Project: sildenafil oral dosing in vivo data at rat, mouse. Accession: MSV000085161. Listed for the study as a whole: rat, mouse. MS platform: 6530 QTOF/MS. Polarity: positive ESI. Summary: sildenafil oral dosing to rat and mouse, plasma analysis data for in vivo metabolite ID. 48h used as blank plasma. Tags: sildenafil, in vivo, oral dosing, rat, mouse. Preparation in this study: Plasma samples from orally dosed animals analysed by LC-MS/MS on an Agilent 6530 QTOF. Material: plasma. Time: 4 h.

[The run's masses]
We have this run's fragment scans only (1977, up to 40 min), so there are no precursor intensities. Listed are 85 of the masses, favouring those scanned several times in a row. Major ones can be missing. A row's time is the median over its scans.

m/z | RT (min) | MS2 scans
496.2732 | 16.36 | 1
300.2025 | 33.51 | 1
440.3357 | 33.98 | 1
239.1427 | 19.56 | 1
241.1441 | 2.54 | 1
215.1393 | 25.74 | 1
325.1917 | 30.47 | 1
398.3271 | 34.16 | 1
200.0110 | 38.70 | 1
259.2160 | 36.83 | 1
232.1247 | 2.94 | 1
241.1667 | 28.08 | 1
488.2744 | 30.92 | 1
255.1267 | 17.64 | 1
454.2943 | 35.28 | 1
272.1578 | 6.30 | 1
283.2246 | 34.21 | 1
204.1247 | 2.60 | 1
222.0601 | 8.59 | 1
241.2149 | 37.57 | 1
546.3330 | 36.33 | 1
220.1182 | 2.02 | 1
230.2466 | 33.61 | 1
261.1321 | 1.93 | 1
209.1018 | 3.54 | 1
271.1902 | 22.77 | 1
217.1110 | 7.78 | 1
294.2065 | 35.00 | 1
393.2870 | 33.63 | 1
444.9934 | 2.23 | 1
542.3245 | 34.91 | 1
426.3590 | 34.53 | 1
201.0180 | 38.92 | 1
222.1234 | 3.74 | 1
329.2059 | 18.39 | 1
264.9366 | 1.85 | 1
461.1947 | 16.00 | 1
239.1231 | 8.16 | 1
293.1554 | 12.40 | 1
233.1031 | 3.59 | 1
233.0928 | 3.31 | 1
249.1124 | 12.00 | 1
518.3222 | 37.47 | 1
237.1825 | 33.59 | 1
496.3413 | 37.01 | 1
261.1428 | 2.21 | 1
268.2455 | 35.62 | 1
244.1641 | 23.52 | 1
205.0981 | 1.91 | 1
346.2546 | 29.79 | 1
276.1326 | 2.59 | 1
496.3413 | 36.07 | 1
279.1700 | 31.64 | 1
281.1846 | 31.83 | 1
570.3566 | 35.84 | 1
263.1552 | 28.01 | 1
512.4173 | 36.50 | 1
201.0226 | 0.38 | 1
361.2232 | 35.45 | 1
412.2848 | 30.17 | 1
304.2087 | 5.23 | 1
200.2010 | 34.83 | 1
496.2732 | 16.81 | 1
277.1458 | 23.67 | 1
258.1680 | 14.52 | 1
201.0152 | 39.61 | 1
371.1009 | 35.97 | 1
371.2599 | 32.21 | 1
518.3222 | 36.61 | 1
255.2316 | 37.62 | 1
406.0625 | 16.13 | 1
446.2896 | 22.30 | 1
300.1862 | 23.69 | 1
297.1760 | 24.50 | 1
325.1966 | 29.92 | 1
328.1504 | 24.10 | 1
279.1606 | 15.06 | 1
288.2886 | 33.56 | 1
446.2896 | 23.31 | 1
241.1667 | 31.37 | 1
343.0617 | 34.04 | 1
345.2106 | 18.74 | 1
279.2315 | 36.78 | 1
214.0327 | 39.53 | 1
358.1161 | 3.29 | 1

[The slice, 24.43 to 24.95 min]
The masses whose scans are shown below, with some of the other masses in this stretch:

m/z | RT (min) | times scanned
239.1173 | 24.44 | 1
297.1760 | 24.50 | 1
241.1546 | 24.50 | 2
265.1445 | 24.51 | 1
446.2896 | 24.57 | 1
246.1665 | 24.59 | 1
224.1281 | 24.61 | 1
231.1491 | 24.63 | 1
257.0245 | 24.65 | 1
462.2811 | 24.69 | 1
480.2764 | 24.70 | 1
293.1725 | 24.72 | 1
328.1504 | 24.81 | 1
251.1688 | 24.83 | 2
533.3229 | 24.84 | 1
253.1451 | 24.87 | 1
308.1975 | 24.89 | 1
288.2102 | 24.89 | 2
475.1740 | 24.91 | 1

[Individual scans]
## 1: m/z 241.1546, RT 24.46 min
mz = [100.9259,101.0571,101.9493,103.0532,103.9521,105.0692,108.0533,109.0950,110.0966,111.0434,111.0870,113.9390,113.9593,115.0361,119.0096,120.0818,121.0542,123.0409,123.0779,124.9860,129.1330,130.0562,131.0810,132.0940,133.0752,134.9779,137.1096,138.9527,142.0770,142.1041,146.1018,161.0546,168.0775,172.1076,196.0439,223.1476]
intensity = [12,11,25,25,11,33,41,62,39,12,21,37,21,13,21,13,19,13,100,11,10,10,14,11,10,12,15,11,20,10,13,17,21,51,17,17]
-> Best ion formula, uncertain: C12H21N2O3+. Some main peaks are unassigned, so the spectrum may be mixed.

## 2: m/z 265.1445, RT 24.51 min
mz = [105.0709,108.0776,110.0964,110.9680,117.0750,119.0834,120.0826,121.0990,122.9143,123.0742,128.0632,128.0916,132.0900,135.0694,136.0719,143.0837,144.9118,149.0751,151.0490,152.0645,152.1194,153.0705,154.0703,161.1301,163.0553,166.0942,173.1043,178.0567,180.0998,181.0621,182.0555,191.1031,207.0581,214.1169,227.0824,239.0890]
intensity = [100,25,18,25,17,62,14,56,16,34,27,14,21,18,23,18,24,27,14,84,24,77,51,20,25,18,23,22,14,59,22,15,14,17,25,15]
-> By mass alone: 110.0964 C7H12N+, 105.0709 C8H9+.

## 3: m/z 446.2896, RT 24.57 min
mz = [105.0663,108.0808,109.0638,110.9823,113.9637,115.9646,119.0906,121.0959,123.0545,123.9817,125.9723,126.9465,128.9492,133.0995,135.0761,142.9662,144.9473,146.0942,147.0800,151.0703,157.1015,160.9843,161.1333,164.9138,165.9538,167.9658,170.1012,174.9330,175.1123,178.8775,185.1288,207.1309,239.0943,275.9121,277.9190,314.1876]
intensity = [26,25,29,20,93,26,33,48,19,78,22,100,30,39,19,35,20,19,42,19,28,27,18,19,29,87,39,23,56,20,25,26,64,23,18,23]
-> By mass alone: 161.1333 C12H17+, 157.1015 C12H13+, 121.0959 C4H13N2O2+, 108.0808 C7H10N+.

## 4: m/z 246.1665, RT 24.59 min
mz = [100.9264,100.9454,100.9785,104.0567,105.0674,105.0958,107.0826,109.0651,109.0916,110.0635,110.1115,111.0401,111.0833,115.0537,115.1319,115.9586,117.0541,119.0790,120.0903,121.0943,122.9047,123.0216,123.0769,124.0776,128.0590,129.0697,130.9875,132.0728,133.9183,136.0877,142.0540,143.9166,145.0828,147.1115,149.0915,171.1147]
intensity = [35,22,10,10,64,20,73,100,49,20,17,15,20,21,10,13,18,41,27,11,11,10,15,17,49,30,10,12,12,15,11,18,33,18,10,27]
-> Unknown.

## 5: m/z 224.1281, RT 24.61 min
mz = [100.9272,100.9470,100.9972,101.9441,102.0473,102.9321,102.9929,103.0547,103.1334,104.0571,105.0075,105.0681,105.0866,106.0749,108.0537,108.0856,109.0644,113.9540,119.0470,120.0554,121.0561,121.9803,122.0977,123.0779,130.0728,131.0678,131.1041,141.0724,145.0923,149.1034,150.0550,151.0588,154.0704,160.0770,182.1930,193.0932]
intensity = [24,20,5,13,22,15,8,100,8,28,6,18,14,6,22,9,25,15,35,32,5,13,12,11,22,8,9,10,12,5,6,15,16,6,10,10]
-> Composition C12H18NO3+; not identified further. Some main peaks are unassigned, so the spectrum may be mixed.

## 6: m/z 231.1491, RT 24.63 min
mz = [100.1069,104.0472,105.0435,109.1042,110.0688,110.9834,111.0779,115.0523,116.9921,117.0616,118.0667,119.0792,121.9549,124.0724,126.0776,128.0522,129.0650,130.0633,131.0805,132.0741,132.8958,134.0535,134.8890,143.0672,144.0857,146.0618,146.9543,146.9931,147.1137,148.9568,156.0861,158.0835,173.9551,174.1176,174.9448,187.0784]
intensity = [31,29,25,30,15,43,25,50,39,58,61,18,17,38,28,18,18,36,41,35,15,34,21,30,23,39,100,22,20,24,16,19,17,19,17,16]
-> Best ion formula, uncertain: C14H19N2O+. Some main peaks are unassigned, so the spectrum may be mixed.

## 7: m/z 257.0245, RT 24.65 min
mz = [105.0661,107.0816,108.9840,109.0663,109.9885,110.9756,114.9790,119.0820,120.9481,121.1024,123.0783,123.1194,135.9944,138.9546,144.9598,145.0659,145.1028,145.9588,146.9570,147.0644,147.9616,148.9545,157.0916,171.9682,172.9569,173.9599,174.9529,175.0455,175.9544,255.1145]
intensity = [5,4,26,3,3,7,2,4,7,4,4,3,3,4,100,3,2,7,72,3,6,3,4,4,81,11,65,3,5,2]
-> Likely inorganic or metal-containing ion.

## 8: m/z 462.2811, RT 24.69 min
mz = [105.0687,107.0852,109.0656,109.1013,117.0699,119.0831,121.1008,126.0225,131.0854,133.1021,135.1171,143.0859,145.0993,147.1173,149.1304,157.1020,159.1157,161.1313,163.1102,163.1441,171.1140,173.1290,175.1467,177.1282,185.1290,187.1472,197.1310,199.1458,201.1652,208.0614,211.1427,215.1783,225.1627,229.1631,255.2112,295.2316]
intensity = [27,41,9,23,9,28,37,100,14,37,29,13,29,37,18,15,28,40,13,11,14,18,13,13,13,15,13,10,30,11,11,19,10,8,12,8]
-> By mass alone: 157.1020 C12H13+, 147.1173 C11H15+, 143.0859 C11H11+, 135.1171 C10H15+, 133.1021 C10H13+, 131.0854 C10H11+, 121.1008 C9H13+, 117.0699 C9H9+, 109.1013 C8H13+, 109.0656 C7H9O+, 107.0852 C8H11+.

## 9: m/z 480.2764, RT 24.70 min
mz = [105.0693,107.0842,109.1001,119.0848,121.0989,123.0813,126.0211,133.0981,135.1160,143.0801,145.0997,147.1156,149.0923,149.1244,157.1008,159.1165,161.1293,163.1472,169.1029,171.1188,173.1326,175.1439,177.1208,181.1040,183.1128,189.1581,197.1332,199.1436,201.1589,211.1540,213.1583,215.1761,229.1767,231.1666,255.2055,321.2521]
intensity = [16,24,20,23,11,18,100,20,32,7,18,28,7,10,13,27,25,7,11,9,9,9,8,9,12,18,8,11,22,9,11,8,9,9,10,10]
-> Composition C26H42NO5S+; not identified further. Likely class: Steroids and steroid derivatives.
Annotated peaks:
105.0693 C8H9+
109.1001 C8H13+
119.0848 C9H11+
126.0211 C2H8NO3S+
135.1160 C10H15+
157.1008 C12H13+
159.1165 C12H15+
163.1472 C12H19+
173.1326 C13H17+
181.1040 C11H17S+
197.1332 C15H17+

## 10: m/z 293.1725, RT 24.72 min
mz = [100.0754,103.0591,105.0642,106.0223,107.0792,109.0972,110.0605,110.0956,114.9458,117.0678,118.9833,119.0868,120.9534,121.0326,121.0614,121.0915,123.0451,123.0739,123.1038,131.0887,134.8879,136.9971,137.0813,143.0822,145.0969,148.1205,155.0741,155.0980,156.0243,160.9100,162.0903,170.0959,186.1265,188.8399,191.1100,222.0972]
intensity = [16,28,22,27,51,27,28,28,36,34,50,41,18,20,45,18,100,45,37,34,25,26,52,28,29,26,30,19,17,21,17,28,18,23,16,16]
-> By mass alone: 145.0969 C6H13N2O2+.

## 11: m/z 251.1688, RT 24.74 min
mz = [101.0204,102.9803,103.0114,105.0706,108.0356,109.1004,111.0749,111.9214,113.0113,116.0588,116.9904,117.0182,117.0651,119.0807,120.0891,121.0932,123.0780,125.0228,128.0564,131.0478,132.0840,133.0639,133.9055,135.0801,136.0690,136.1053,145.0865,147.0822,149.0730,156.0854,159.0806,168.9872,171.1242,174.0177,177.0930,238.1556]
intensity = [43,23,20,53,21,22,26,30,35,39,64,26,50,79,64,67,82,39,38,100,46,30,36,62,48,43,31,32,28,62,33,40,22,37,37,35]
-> By mass alone: 119.0807 C4H11N2O2+, 117.0651 C4H9N2O2+.

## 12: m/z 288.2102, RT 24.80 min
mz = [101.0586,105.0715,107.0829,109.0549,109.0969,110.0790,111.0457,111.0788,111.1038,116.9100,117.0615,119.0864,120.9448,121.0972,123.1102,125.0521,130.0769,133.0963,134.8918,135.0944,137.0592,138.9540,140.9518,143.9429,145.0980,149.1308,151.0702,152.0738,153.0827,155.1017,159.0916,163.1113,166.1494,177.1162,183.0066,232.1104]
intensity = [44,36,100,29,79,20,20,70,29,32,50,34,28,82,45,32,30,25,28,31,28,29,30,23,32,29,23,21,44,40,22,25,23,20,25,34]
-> By mass alone: 119.0864 C9H11+.

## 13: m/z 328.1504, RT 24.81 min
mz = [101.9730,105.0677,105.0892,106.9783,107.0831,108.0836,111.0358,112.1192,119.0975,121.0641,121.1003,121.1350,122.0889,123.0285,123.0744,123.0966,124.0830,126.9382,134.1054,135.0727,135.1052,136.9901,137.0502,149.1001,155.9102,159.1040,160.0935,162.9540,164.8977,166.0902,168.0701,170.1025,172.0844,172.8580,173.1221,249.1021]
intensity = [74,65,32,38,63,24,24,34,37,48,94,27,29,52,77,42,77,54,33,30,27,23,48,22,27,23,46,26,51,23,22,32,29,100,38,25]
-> By mass alone: 170.1025 C6H12N5O+.

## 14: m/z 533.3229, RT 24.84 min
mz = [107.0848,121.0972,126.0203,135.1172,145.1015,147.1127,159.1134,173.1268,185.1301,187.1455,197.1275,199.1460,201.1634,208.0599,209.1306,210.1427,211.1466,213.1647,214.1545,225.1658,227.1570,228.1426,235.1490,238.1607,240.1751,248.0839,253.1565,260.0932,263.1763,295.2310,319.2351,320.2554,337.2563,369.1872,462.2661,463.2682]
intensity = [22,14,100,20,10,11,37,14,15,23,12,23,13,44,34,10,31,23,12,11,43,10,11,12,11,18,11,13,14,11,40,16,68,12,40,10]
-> [M+NH4]+ of C26H45NO7S; a weak lead is Taurocholic acid, CC(CCC(=O)NCCS(=O)(=O)O)C1CCC2C3C(O)CC4CC(O)CCC4(C)C3CC(O)C12C or something close to it. Likely class: Steroids and steroid derivatives.
Annotated peaks:
107.0848 C8H11+
121.0972 C4H13N2O2+
135.1172 C10H15+
145.1015 C11H13+
147.1127 C6H15N2O2+
159.1134 C7H15N2O2+
187.1455 C9H19N2O2+
197.1275 C10H17N2O2+
201.1634 C15H21+
208.0599 C10H10NO4+
209.1306 C8H21N2O2S+
211.1466 C16H19+
213.1647 C16H21+
225.1658 C14H25S+
227.1570 C12H23N2S+
228.1426 C12H22NOS+
240.1751 C17H22N+
263.1763 C15H23N2O2+
462.2661 C26H40NO4S+

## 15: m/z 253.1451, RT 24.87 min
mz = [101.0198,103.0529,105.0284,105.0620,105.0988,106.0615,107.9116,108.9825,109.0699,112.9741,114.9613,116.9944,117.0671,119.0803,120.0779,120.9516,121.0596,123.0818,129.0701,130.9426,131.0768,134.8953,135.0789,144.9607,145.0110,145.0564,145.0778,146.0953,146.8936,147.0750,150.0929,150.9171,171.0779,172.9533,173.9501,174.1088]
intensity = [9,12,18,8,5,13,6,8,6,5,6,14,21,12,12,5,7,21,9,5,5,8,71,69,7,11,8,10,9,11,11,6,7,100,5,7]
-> No confident match or formula.

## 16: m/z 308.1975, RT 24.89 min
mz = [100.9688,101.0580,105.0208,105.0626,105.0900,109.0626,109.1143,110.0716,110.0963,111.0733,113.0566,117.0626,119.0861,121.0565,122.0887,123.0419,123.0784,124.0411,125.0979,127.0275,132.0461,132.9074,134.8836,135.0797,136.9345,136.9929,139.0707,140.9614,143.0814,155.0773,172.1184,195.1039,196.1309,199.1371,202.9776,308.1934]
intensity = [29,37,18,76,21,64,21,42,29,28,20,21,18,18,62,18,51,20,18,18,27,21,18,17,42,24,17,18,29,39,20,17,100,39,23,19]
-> By mass alone: 172.1184 C6H14N5O+, 119.0861 C9H11+, 110.0963 C7H12N+, 105.0900 C5H13O2+.

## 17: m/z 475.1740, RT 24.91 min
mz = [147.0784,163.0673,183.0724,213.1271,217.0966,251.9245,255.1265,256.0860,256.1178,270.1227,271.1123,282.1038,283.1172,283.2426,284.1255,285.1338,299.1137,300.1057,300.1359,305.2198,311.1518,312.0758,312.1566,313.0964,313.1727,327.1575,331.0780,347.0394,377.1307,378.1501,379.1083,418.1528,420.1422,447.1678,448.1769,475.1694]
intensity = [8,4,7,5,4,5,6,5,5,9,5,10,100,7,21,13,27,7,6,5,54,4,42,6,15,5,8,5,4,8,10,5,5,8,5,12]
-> C21H27N6O5S+; most likely C21H26N6O5S as [M+H]+. No structure assigned. Likely class: Benzene and substituted derivatives.
Annotated peaks:
213.1271 C15H17O+
217.0966 C12H13N2O2+
300.1057 C17H18NO2S+
312.1566 C14H22N3O5+
313.1727 C19H25N2S+
331.0780 C13H11N6O5+
378.1501 C18H24N3O4S+ (loss of C3H3N3O)
379.1083 C16H19N4O5S+ (loss of C5H8N2)
418.1528 C19H24N5O4S+ (loss of C2H3NO)
Chance of each structure for C21H26N6O5S [M+H]+:
CCCc1nc(C)c2c(=O)[nH]c(-c3cc(S(=O)(=O)N4CCNC(=O)C4)ccc3OCC)nn12, p=0.46
none of these, p=0.54

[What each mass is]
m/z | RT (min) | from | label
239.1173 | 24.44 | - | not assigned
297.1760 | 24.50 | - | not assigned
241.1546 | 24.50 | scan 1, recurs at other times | tentatively C12H21N2O3+ (the spectrum may be mixed) (perhaps background, or a peak's tail)
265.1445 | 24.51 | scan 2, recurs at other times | not assigned (perhaps background, or a peak's tail)
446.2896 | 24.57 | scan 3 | not assigned
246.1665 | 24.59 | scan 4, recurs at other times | not assigned (perhaps background, or a peak's tail)
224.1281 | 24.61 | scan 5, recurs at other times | probably C12H18NO3+ (the spectrum may be mixed) (perhaps background, or a peak's tail)
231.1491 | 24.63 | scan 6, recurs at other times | tentatively C14H19N2O+ (the spectrum may be mixed) (perhaps background, or a peak's tail)
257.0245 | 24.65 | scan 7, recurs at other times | probably an inorganic or metal-containing ion (perhaps background, or a peak's tail)
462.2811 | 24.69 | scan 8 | not assigned
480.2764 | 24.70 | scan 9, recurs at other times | C26H42NO5S+ (perhaps background, or a peak's tail)
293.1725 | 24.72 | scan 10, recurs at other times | not assigned (perhaps background, or a peak's tail)
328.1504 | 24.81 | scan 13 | not assigned
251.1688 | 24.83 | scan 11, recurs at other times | not assigned (perhaps background, or a peak's tail)
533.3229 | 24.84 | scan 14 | tentatively Taurocholic acid or an isomer, C26H45NO7S [M+NH4]+
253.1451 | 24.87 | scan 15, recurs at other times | not assigned (perhaps background, or a peak's tail)
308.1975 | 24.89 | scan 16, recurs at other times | not assigned (perhaps background, or a peak's tail)
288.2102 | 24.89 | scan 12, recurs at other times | not assigned (perhaps background, or a peak's tail)
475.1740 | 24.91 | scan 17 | probably C21H26N6O5S [M+H]+